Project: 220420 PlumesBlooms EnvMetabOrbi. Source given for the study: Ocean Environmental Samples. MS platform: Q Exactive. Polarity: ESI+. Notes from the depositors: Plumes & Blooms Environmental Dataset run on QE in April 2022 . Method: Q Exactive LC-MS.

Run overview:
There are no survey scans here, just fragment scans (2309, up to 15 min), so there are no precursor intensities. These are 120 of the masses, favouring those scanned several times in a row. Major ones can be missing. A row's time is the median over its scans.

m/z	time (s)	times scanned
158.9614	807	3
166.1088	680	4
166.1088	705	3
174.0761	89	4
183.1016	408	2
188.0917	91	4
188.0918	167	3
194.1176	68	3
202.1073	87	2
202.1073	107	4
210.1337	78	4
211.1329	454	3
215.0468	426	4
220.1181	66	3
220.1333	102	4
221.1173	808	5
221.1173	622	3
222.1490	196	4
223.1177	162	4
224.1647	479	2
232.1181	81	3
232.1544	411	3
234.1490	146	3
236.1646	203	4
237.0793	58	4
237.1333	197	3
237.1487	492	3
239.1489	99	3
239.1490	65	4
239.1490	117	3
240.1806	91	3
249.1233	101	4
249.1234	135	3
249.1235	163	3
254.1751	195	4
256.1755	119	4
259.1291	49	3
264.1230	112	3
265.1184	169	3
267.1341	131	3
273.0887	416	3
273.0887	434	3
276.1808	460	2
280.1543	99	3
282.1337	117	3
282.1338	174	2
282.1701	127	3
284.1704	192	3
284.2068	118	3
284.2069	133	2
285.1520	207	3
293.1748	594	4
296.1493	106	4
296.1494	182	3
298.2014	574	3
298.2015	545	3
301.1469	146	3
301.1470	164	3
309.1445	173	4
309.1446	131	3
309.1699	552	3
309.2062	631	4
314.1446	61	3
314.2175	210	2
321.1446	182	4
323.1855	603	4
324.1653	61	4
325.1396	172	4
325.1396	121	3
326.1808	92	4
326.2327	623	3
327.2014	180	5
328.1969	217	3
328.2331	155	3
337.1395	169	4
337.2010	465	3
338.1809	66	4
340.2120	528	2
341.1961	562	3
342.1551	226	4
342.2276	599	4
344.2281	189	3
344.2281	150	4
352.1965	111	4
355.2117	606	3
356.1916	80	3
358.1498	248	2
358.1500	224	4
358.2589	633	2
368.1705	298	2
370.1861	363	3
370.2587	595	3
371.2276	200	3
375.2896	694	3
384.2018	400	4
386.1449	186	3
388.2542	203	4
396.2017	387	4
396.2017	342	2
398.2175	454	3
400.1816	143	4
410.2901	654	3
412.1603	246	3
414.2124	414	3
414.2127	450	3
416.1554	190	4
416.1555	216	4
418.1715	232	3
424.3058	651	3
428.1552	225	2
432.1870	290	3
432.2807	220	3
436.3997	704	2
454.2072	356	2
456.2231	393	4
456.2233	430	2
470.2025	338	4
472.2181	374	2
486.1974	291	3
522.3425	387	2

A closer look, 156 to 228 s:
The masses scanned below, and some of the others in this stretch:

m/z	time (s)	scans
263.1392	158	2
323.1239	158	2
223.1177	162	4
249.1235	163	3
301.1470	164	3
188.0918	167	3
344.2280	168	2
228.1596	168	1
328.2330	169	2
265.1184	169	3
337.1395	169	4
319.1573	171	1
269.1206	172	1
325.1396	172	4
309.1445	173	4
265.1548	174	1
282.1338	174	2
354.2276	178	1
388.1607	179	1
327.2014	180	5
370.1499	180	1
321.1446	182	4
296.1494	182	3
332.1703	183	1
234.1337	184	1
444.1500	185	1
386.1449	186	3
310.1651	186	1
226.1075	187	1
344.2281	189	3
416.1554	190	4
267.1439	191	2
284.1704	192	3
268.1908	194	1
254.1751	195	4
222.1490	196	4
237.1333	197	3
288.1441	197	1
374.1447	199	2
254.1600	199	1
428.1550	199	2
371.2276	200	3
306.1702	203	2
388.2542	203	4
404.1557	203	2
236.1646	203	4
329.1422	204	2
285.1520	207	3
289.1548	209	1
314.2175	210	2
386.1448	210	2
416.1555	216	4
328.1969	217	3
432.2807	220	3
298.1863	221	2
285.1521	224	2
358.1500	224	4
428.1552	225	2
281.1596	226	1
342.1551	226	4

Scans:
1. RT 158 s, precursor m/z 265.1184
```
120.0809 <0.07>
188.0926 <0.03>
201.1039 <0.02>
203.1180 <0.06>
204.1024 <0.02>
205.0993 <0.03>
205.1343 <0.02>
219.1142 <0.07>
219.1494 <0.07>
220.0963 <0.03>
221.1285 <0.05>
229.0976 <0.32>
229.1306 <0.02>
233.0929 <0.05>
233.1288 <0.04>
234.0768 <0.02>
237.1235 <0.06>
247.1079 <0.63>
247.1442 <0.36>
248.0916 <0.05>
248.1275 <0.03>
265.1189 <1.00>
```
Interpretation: C13H17N2O4+; most likely C13H16N2O4 as [M+H]+. No structure assigned. Confidence 0.70.
Peak formulas, by exact mass:
265.1189 C13H17N2O4+ (precursor)
248.0916 C13H14NO4+ (NH3 lost)
247.1079 C13H15N2O3+ (H2O lost)
237.1235 C12H17N2O3+ (CO lost)
233.0929 C12H13N2O3+ (CH4O lost)
229.0976 C13H13N2O2+ (2 H2O lost)
221.1285 C12H17N2O2+ (CO2 lost)
220.0963 C12H14NO3+ (CH3NO lost)
203.1180 C12H15N2O+ (CH2O3 lost)
188.0926 C8H14NO4+ (C5H3N lost)
120.0809 C8H10N+

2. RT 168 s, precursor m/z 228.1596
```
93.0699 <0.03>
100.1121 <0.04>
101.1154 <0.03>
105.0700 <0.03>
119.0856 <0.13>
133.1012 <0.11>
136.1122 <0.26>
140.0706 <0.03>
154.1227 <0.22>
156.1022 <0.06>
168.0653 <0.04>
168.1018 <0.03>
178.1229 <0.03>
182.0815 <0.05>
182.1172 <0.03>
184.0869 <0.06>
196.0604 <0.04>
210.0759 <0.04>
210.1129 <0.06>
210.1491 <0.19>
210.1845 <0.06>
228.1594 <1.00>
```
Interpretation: C12H22NO3+; most likely C12H21NO3 as [M+H]+. No structure assigned. Confidence 0.93.
Peak formulas, by exact mass:
228.1594 C12H22NO3+ (precursor)
210.1491 C12H20NO2+ (H2O lost)
182.1172 C10H16NO2+ (C2H6O lost)
178.1229 C11H16NO+
168.1018 C9H14NO2+ (C3H8O lost)
156.1022 C8H14NO2+ (C4H8O lost)
154.1227 C9H16NO+ (C3H6O2 lost)
140.0706 C7H10NO2+ (C5H12O lost)
136.1122 C9H14N+ (C3H8O3 lost)
133.1012 C10H13+
119.0856 C9H11+
105.0700 C8H9+
100.1121 C6H14N+
93.0699 C7H9+

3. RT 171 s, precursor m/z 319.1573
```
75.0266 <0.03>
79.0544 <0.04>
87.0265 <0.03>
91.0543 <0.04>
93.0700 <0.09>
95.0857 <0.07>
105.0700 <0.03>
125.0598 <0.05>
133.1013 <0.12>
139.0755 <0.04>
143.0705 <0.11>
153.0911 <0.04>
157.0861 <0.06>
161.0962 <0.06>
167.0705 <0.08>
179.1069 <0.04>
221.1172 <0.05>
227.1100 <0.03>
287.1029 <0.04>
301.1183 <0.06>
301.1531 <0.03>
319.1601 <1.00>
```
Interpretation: Low-mass fragments fit 157.0861 C8H13O3+, 153.0911 C9H13O2+, 143.0705 C7H11O3+, 139.0755 C8H11O2+, 133.1013 C10H13+, 125.0598 C7H9O2+, 105.0700 C8H9+, 95.0857 C7H11+, 93.0700 C7H9+, 91.0543 C7H7+, 79.0544 C6H7+. Commonly read as 91.0543 (benzyl or tropylium), though other structures fit. Candidate ion formulas, none certain: C15H27O5S+ 0.47. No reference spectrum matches.

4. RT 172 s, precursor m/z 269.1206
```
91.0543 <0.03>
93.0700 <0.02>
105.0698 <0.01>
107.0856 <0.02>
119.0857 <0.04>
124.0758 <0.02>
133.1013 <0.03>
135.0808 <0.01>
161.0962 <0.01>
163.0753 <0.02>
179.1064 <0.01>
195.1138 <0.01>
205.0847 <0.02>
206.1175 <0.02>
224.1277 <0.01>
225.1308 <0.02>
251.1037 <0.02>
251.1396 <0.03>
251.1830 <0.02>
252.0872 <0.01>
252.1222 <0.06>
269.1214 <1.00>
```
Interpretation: Tentative composition C14H21O3S+. Another ion of the same compound would help confirm this.

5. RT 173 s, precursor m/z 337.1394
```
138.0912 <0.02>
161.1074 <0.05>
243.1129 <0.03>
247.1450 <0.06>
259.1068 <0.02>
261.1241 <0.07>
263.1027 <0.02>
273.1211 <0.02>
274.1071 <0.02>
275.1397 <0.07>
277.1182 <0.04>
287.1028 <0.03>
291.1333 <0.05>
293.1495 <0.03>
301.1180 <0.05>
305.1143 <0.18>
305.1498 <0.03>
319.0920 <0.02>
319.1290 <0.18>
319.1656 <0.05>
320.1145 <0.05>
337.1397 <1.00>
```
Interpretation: Composition C16H21N2O6+; not identified further. Confidence 1.00.
Peak formulas, by exact mass:
337.1397 C16H21N2O6+ (precursor)
319.1290 C16H19N2O5+ (H2O lost)
305.1143 C15H17N2O5+ (CH4O lost)
301.1180 C16H17N2O4+ (2 H2O lost)
293.1495 C15H21N2O4+ (CO2 lost)
291.1333 C15H19N2O4+ (CH2O2 lost)
287.1028 C15H15N2O4+
277.1182 C14H17N2O4+ (C2H4O2 lost)
275.1397 C15H19N2O3+ (CH2O3 lost)
274.1071 C15H16NO4+ (CH5NO2 lost)
273.1211 C12H19NO6+•
263.1027 C13H15N2O4+ (C3H6O2 lost)
261.1241 C14H17N2O3+ (C2H4O3 lost)
247.1450 C14H19N2O2+ (C2H2O4 lost)
243.1129 C14H15N2O2+ (C2H6O4 lost)
161.1074 C10H13N2+
138.0912 C8H12NO+

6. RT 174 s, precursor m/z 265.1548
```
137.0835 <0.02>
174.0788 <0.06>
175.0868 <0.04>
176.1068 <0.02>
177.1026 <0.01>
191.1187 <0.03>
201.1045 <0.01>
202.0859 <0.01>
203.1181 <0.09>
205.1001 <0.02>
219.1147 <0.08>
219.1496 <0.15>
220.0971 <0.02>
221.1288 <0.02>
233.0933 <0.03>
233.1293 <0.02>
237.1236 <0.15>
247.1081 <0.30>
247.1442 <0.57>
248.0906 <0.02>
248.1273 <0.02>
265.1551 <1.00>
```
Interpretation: Composition C14H21N2O3+; not identified further. Confidence 0.99.
Peak formulas, by exact mass:
265.1551 C14H21N2O3+ (precursor)
247.1442 C14H19N2O2+ (H2O lost)
237.1236 C12H17N2O3+ (C2H4 lost)
233.1293 C13H17N2O2+ (CH4O lost)
219.1496 C13H19N2O+ (CH2O2 lost)
203.1181 C12H15N2O+ (C2H6O2 lost)
191.1187 C11H15N2O+ (C3H6O2 lost)
175.0868 C10H11N2O+ (C4H10O2 lost)
174.0788 C10H10N2O+•

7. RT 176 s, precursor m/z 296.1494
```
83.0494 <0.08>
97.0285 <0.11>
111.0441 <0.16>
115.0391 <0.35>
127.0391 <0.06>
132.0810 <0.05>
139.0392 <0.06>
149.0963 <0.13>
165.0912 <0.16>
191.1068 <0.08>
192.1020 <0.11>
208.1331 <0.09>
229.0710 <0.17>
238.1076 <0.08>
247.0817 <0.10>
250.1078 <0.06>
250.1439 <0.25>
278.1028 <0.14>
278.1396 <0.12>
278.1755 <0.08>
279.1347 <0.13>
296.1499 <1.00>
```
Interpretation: C15H22NO5+; most likely C15H21NO5 as [M+H]+. No structure assigned. Confidence 0.82.
Peak formulas, by exact mass:
296.1499 C15H22NO5+ (precursor)
278.1396 C15H20NO4+ (H2O lost)
250.1439 C14H20NO3+ (CH2O2 lost)
250.1078 C13H16NO4+ (C2H6O lost)
238.1076 C12H16NO4+ (C3H6O lost)
208.1331 C12H18NO2+ (C3H4O3 lost)
192.1020 C11H14NO2+
191.1068 C12H15O2+
165.0912 C10H13O2+
149.0963 C10H13O+
139.0392 C7H7O3+
132.0810 C9H10N+
127.0391 C6H7O3+
115.0391 C5H7O3+
111.0441 C6H7O2+
97.0285 C5H5O2+
83.0494 C5H7O+

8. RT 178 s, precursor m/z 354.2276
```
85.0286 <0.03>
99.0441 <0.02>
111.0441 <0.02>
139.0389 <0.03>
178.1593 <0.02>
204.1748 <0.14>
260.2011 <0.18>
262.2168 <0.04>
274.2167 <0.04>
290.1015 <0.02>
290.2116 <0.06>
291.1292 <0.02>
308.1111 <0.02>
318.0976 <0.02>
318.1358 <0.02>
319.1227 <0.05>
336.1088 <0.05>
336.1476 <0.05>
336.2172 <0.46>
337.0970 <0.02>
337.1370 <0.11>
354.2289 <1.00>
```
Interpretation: C19H32NO5+; most likely C19H31NO5 as [M+H]+. No structure assigned. Confidence 0.92.
Peak formulas, by exact mass:
354.2289 C19H32NO5+ (precursor)
336.2172 C19H30NO4+ (H2O lost)
290.2116 C18H28NO2+ (CH2O2 + H2O lost)
274.2167 C18H28NO+ (CH4O4 lost)
262.2168 C17H28NO+ (C2H4O4 lost)
260.2011 C17H26NO+ (C2H6O4 lost)
204.1748 C14H22N+
178.1593 C12H20N+
139.0389 C7H7O3+
111.0441 C6H7O2+
99.0441 C5H7O2+
85.0286 C4H5O2+

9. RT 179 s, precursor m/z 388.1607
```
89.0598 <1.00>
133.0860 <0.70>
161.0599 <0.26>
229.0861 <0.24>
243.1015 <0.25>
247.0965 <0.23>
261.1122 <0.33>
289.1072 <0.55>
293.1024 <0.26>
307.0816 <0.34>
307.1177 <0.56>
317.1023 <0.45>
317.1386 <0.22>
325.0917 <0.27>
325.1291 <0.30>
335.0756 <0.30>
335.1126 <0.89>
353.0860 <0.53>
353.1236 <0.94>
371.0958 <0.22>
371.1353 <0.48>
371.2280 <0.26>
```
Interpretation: C17H26NO9+; most likely C17H22O9 as [M+NH4]+. No structure assigned. Confidence 0.97.
Peak formulas, by exact mass:
353.1236 C17H21O8+ (H2O + NH3 lost)
335.1126 C17H19O7+ (2 H2O + NH3 lost)
325.1291 C16H21O7+ (CH5NO2 lost)
325.0917 C15H17O8+
317.1023 C17H17O6+
307.1177 C16H19O6+
307.0816 C15H15O7+
293.1024 C15H17O6+
289.1072 C16H17O5+
261.1122 C15H17O4+
247.0965 C14H15O4+
243.1015 C15H15O3+
229.0861 C14H13O3+
161.0599 C10H9O2+
133.0860 C6H13O3+
89.0598 C4H9O2+

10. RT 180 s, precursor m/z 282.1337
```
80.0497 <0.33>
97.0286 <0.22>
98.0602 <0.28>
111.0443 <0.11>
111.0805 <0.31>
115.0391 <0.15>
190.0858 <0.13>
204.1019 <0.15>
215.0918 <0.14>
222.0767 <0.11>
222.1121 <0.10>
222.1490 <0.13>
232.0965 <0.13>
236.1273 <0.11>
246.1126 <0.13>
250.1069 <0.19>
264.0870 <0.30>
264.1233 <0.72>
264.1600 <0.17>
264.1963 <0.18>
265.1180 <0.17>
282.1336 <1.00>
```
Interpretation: Composition C14H20NO5+; not identified further. Confidence 1.00.
Peak formulas, by exact mass:
282.1336 C14H20NO5+ (precursor)
264.1233 C14H18NO4+ (H2O lost)
250.1069 C13H16NO4+ (CH4O lost)
246.1126 C14H16NO3+ (2 H2O lost)
236.1273 C13H18NO3+ (CH2O2 lost)
232.0965 C13H14NO3+
222.1121 C12H16NO3+ (C2H4O2 lost)
222.0767 C11H12NO4+ (C3H8O lost)
215.0918 C10H15O5+ (C4H5N lost)
204.1019 C12H14NO2+ (C2H6O3 lost)
190.0858 C11H12NO2+ (C3H8O3 lost)
115.0391 C5H7O3+
111.0805 C7H11O+
111.0443 C6H7O2+
98.0602 C5H8NO+
97.0286 C5H5O2+
80.0497 C5H6N+

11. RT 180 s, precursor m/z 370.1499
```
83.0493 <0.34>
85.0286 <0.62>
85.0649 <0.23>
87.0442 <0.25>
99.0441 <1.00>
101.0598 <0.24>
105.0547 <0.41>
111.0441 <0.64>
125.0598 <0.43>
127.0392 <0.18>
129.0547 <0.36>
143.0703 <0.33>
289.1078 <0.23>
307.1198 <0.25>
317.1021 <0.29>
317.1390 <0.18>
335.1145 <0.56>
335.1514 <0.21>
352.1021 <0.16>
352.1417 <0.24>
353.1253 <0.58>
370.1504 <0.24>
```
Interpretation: Composition C17H24NO8+; not identified further. Confidence 0.94.
Peak formulas, by exact mass:
370.1504 C17H24NO8+ (precursor)
317.1021 C17H17O6+ (2 H2O + NH3 lost)
289.1078 C16H17O5+
143.0703 C7H11O3+
129.0547 C6H9O3+
127.0392 C6H7O3+
125.0598 C7H9O2+
111.0441 C6H7O2+
105.0547 C4H9O3+
101.0598 C5H9O2+
99.0441 C5H7O2+
87.0442 C4H7O2+
85.0649 C5H9O+
85.0286 C4H5O2+
83.0493 C5H7O+

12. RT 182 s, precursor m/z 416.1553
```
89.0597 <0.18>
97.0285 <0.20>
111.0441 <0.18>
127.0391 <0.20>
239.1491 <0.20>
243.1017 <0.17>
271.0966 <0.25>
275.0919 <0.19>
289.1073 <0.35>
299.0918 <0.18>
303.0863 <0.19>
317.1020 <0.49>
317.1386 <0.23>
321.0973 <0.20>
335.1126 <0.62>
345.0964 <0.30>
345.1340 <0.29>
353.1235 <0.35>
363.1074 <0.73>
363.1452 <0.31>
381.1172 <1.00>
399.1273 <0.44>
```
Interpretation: C18H26NO10+; most likely C18H22O10 as [M+NH4]+. No structure assigned. Confidence 0.96.
Peak formulas, by exact mass:
381.1172 C18H21O9+ (H2O + NH3 lost)
363.1074 C18H19O8+ (2 H2O + NH3 lost)
353.1235 C17H21O8+ (CH5NO2 lost)
345.0964 C18H17O7+
335.1126 C17H19O7+
321.0973 C16H17O7+
317.1020 C17H17O6+
303.0863 C16H15O6+
299.0918 C17H15O5+
289.1073 C16H17O5+
275.0919 C15H15O5+
271.0966 C16H15O4+
243.1017 C15H15O3+
127.0391 C6H7O3+
111.0441 C6H7O2+
97.0285 C5H5O2+
89.0597 C4H9O2+

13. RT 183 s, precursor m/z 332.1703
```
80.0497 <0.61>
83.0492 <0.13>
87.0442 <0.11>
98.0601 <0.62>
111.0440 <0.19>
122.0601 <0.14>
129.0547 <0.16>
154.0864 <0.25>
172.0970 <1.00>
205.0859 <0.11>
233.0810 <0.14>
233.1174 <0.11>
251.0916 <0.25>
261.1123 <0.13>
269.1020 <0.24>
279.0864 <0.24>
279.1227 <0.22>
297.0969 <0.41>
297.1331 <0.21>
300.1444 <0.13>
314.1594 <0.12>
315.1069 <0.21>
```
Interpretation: Composition C15H26NO7+; not identified further. Confidence 0.95.
Peak formulas, by exact mass:
314.1594 C15H24NO6+ (H2O lost)
300.1444 C14H22NO6+ (CH4O lost)
297.1331 C15H21O6+ (H2O + NH3 lost)
279.1227 C15H19O5+ (2 H2O + NH3 lost)
269.1020 C13H17O6+
261.1123 C15H17O4+
251.0916 C13H15O5+
233.1174 C14H17O3+
233.0810 C13H13O4+
205.0859 C12H13O3+
172.0970 C8H14NO3+
154.0864 C8H12NO2+
129.0547 C6H9O3+
122.0601 C7H8NO+
111.0440 C6H7O2+
98.0601 C5H8NO+
87.0442 C4H7O2+
83.0492 C5H7O+
80.0497 C5H6N+

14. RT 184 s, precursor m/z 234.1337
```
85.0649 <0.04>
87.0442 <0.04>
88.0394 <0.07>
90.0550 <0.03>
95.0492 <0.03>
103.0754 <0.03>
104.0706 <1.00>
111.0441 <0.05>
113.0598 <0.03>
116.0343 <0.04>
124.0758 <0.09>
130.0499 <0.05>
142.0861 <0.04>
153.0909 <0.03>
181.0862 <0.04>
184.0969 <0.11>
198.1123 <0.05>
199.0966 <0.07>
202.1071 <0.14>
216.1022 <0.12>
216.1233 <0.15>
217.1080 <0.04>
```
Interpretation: C10H20NO5+; most likely C10H19NO5 as [M+H]+. No structure assigned. Confidence 0.98. Class: Carboxylic acids and derivatives.
Chance of each structure for C10H19NO5 [M+H]+:
43% Methyl pantothenate, COC(=O)CCNC(=O)C(O)C(C)(C)CO
57% not listed
Peak formulas, by exact mass:
216.1233 C10H18NO4+ (H2O lost)
202.1071 C9H16NO4+ (CH4O lost)
199.0966 C10H15O4+ (H2O + NH3 lost)
198.1123 C10H16NO3+ (2 H2O lost)
184.0969 C9H14NO3+
181.0862 C10H13O3+ (2 H2O + NH3 lost)
130.0499 C5H8NO3+
124.0758 C7H10NO+
111.0441 C6H7O2+
104.0706 C4H10NO2+
88.0394 C3H6NO2+
87.0442 C4H7O2+
85.0649 C5H9O+

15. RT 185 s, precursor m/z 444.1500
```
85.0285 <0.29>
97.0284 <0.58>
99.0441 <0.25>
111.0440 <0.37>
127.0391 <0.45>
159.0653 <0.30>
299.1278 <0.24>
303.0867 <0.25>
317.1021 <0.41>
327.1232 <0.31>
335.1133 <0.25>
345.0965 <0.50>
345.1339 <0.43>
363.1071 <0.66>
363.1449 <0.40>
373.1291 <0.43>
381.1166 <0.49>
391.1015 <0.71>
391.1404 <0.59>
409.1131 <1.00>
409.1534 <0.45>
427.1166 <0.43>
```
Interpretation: Composition C19H26NO11+; not identified further. Confidence 1.00.
Peak formulas, by exact mass:
409.1131 C19H21O10+ (H2O + NH3 lost)
391.1015 C19H19O9+ (2 H2O + NH3 lost)
363.1071 C18H19O8+
345.0965 C18H17O7+
335.1133 C17H19O7+
317.1021 C17H17O6+
303.0867 C16H15O6+
299.1278 C18H19O4+
159.0653 C7H11O4+
127.0391 C6H7O3+
111.0440 C6H7O2+
99.0441 C5H7O2+
97.0284 C5H5O2+
85.0285 C4H5O2+

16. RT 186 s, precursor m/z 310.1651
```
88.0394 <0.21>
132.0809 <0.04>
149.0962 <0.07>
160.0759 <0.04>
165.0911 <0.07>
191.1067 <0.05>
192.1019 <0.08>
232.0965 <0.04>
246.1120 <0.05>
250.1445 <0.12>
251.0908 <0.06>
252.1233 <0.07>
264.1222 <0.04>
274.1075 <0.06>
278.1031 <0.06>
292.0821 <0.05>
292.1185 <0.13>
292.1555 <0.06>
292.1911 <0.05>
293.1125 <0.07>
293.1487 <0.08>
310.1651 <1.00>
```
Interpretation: Composition C16H24NO5+; not identified further. Confidence 1.00.
Peak formulas, by exact mass:
310.1651 C16H24NO5+ (precursor)
292.1555 C16H22NO4+ (H2O lost)
264.1222 C14H18NO4+ (C2H6O lost)
252.1233 C13H18NO4+ (C3H6O lost)
251.0908 C13H15O5+ (C3H9N lost)
250.1445 C14H20NO3+ (C2H4O2 lost)
246.1120 C14H16NO3+
232.0965 C13H14NO3+
192.1019 C11H14NO2+
191.1067 C12H15O2+
165.0911 C10H13O2+
160.0759 C10H10NO+
149.0962 C10H13O+
132.0809 C9H10N+
88.0394 C3H6NO2+

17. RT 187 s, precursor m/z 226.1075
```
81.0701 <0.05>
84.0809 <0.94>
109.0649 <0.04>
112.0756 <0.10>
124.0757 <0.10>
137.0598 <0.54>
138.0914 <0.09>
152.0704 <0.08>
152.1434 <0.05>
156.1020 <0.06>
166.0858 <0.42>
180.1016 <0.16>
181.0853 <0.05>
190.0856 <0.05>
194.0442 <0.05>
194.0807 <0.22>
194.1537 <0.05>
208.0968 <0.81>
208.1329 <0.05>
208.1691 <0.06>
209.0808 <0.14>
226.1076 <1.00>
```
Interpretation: C11H16NO4+; most likely C11H15NO4 as [M+H]+. No structure assigned. Confidence 0.88.
Peak formulas, by exact mass:
226.1076 C11H16NO4+ (precursor)
209.0808 C11H13O4+ (NH3 lost)
208.0968 C11H14NO3+ (H2O lost)
194.0807 C10H12NO3+ (CH4O lost)
190.0856 C11H12NO2+ (2 H2O lost)
181.0853 C10H13O3+ (CH3NO lost)
180.1016 C10H14NO2+ (CH2O2 lost)
166.0858 C9H12NO2+ (C2H4O2 lost)
156.1020 C8H14NO2+ (C3H2O2 lost)
152.0704 C8H10NO2+ (C3H6O2 lost)
138.0914 C8H12NO+ (C3H4O3 lost)
137.0598 C8H9O2+ (C3H7NO2 lost)
124.0757 C7H10NO+
112.0756 C6H10NO+
109.0649 C7H9O+
84.0809 C5H10N+
81.0701 C6H9+

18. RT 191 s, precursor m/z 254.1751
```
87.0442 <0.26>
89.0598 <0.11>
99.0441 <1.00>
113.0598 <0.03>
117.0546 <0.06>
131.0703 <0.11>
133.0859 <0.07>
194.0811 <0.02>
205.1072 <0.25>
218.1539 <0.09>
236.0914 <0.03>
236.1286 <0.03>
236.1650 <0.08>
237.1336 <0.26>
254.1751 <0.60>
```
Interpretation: Composition C14H24NO3+; not identified further. Confidence 0.98.
Peak formulas, by exact mass:
254.1751 C14H24NO3+ (precursor)
236.1650 C14H22NO2+ (H2O lost)
218.1539 C14H20NO+ (2 H2O lost)
131.0703 C6H11O3+
117.0546 C5H9O3+
99.0441 C5H7O2+
87.0442 C4H7O2+

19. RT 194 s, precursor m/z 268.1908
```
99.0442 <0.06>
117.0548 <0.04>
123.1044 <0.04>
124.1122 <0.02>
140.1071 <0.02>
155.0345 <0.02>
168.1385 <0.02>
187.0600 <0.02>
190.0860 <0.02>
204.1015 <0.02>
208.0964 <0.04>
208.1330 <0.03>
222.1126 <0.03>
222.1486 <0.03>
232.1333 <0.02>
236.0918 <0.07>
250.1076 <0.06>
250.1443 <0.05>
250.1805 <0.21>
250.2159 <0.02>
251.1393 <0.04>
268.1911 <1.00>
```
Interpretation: Composition C15H26NO3+; not identified further. Confidence 0.97.
Peak formulas, by exact mass:
268.1911 C15H26NO3+ (precursor)
250.1805 C15H24NO2+ (H2O lost)
222.1486 C13H20NO2+ (C2H6O lost)
208.1330 C12H18NO2+ (C3H8O lost)
168.1385 C10H18NO+
140.1071 C8H14NO+
124.1122 C8H14N+
117.0548 C5H9O3+
99.0442 C5H7O2+

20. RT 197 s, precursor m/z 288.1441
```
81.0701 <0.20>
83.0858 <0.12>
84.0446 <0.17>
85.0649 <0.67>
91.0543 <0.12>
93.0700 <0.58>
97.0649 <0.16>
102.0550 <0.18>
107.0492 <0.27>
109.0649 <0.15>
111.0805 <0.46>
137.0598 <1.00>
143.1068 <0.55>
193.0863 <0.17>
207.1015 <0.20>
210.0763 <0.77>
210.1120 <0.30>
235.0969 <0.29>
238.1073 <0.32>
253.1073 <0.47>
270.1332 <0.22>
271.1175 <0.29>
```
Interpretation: Composition C13H22NO6+; not identified further. Confidence 0.99.
Peak formulas, by exact mass:
271.1175 C13H19O6+ (NH3 lost)
270.1332 C13H20NO5+ (H2O lost)
253.1073 C13H17O5+ (H2O + NH3 lost)
238.1073 C12H16NO4+
235.0969 C13H15O4+ (2 H2O + NH3 lost)
210.1120 C11H16NO3+ (C2H6O3 lost)
210.0763 C10H12NO4+
207.1015 C12H15O3+
193.0863 C11H13O3+
143.1068 C8H15O2+
137.0598 C8H9O2+
111.0805 C7H11O+
109.0649 C7H9O+
107.0492 C7H7O+
102.0550 C4H8NO2+
97.0649 C6H9O+
93.0700 C7H9+
91.0543 C7H7+
85.0649 C5H9O+
84.0446 C4H6NO+
83.0858 C6H11+
81.0701 C6H9+

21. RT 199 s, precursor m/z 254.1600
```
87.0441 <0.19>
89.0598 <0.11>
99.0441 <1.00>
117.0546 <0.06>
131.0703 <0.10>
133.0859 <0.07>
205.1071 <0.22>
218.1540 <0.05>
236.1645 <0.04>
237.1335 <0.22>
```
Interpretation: Composition C10H24NO6+; not identified further. Confidence 1.00.
Peak formulas, by exact mass:
237.1335 C10H21O6+ (NH3 lost)
205.1071 C9H17O5+
133.0859 C6H13O3+
131.0703 C6H11O3+
117.0546 C5H9O3+
99.0441 C5H7O2+
89.0598 C4H9O2+
87.0441 C4H7O2+

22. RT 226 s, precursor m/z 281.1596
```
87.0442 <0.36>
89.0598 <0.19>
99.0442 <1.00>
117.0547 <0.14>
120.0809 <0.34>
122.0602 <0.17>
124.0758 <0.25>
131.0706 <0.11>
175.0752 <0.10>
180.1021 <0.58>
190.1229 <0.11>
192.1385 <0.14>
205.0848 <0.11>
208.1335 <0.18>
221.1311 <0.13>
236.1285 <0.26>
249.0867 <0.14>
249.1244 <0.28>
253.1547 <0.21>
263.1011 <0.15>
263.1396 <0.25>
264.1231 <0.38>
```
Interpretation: Low-mass fragments fit 131.0706 C6H11O3+, 124.0758 C7H10NO+, 122.0602 C7H8NO+, 120.0809 C8H10N+, 117.0547 C5H9O3+, 89.0598 C4H9O2+, 87.0442 C4H7O2+. Commonly read as 120.0809 (phenylalanine immonium), 89.0598 (polyethylene glycol unit), though other structures fit. No formula scored well. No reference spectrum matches.

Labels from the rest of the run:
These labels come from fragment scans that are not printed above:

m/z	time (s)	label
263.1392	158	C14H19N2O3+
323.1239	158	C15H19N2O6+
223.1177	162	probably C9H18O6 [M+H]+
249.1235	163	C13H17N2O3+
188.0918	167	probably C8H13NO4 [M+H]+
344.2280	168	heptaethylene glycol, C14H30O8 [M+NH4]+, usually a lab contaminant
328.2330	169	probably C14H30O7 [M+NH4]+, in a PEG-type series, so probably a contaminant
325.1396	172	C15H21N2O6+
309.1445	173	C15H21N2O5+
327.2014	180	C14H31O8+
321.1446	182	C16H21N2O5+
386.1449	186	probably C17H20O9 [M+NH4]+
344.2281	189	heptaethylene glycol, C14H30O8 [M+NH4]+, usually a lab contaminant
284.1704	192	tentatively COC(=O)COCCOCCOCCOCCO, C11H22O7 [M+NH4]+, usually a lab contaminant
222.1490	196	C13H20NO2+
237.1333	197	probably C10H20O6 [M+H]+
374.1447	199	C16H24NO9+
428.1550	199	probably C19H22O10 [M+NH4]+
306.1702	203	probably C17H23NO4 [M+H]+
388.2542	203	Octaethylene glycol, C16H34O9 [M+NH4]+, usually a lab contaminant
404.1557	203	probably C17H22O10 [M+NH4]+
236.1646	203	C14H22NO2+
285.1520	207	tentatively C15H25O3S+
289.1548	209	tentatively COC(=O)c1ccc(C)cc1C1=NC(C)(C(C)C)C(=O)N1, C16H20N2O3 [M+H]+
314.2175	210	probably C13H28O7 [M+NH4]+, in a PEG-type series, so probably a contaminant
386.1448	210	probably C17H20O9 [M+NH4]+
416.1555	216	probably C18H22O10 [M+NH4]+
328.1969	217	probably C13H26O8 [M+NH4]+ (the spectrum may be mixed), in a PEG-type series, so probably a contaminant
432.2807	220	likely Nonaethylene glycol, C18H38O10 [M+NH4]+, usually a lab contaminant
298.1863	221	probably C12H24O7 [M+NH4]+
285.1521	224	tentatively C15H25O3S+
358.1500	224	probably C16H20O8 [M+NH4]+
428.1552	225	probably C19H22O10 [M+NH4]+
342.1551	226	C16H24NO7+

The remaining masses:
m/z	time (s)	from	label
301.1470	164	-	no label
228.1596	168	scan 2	probably C12H21NO3 [M+H]+
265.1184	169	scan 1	probably C13H16N2O4 [M+H]+
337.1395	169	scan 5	C16H21N2O6+
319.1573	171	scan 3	no label
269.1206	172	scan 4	tentatively C14H21O3S+
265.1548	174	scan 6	C14H21N2O3+
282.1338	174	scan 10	C14H20NO5+
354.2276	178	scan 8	probably C19H31NO5 [M+H]+
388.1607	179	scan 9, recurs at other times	probably C17H22O9 [M+NH4]+ (perhaps background, or a peak's tail)
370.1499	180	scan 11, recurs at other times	C17H24NO8+ (perhaps background, or a peak's tail)
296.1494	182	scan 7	probably C15H21NO5 [M+H]+
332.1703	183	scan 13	C15H26NO7+
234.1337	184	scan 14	probably C10H19NO5 [M+H]+
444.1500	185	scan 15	C19H26NO11+
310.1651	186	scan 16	C16H24NO5+
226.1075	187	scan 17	probably C11H15NO4 [M+H]+
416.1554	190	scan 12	probably C18H22O10 [M+NH4]+
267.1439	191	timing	probably [M+H]+ of the molecule that gives 284.1704 (tentatively COC(=O)COCCOCCOCCOCCO), usually a lab contaminant
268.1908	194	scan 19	C15H26NO3+
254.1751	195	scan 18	C14H24NO3+
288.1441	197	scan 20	C13H22NO6+
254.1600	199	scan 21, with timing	probably [M+NH4]+ of the molecule that gives 237.1333 (C10H20O6)
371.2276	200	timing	probably [M+H]+ of the molecule that gives 388.2542 (Octaethylene glycol), usually a lab contaminant
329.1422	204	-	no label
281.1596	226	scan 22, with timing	probably [M+H]+ of the molecule that gives 298.1863 (C12H24O7)

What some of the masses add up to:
- At 192 s, 2 masses probably come from one molecule, tentatively COC(=O)COCCOCCOCCOCCO (C11H22O7), usually a lab contaminant: 284.1704 [M+NH4]+ and 267.1439 [M+H]+.
- At 197 s, 2 masses probably come from one molecule, C10H20O6: 237.1333 [M+H]+ and 254.1600 [M+NH4]+.
- At 203 s, 2 masses probably come from one molecule, Octaethylene glycol (C16H34O9), usually a lab contaminant: 388.2542 [M+NH4]+ and 371.2276 [M+H]+.
- At 221 s, 2 masses probably come from one molecule, C12H24O7: 298.1863 [M+NH4]+ and 281.1596 [M+H]+.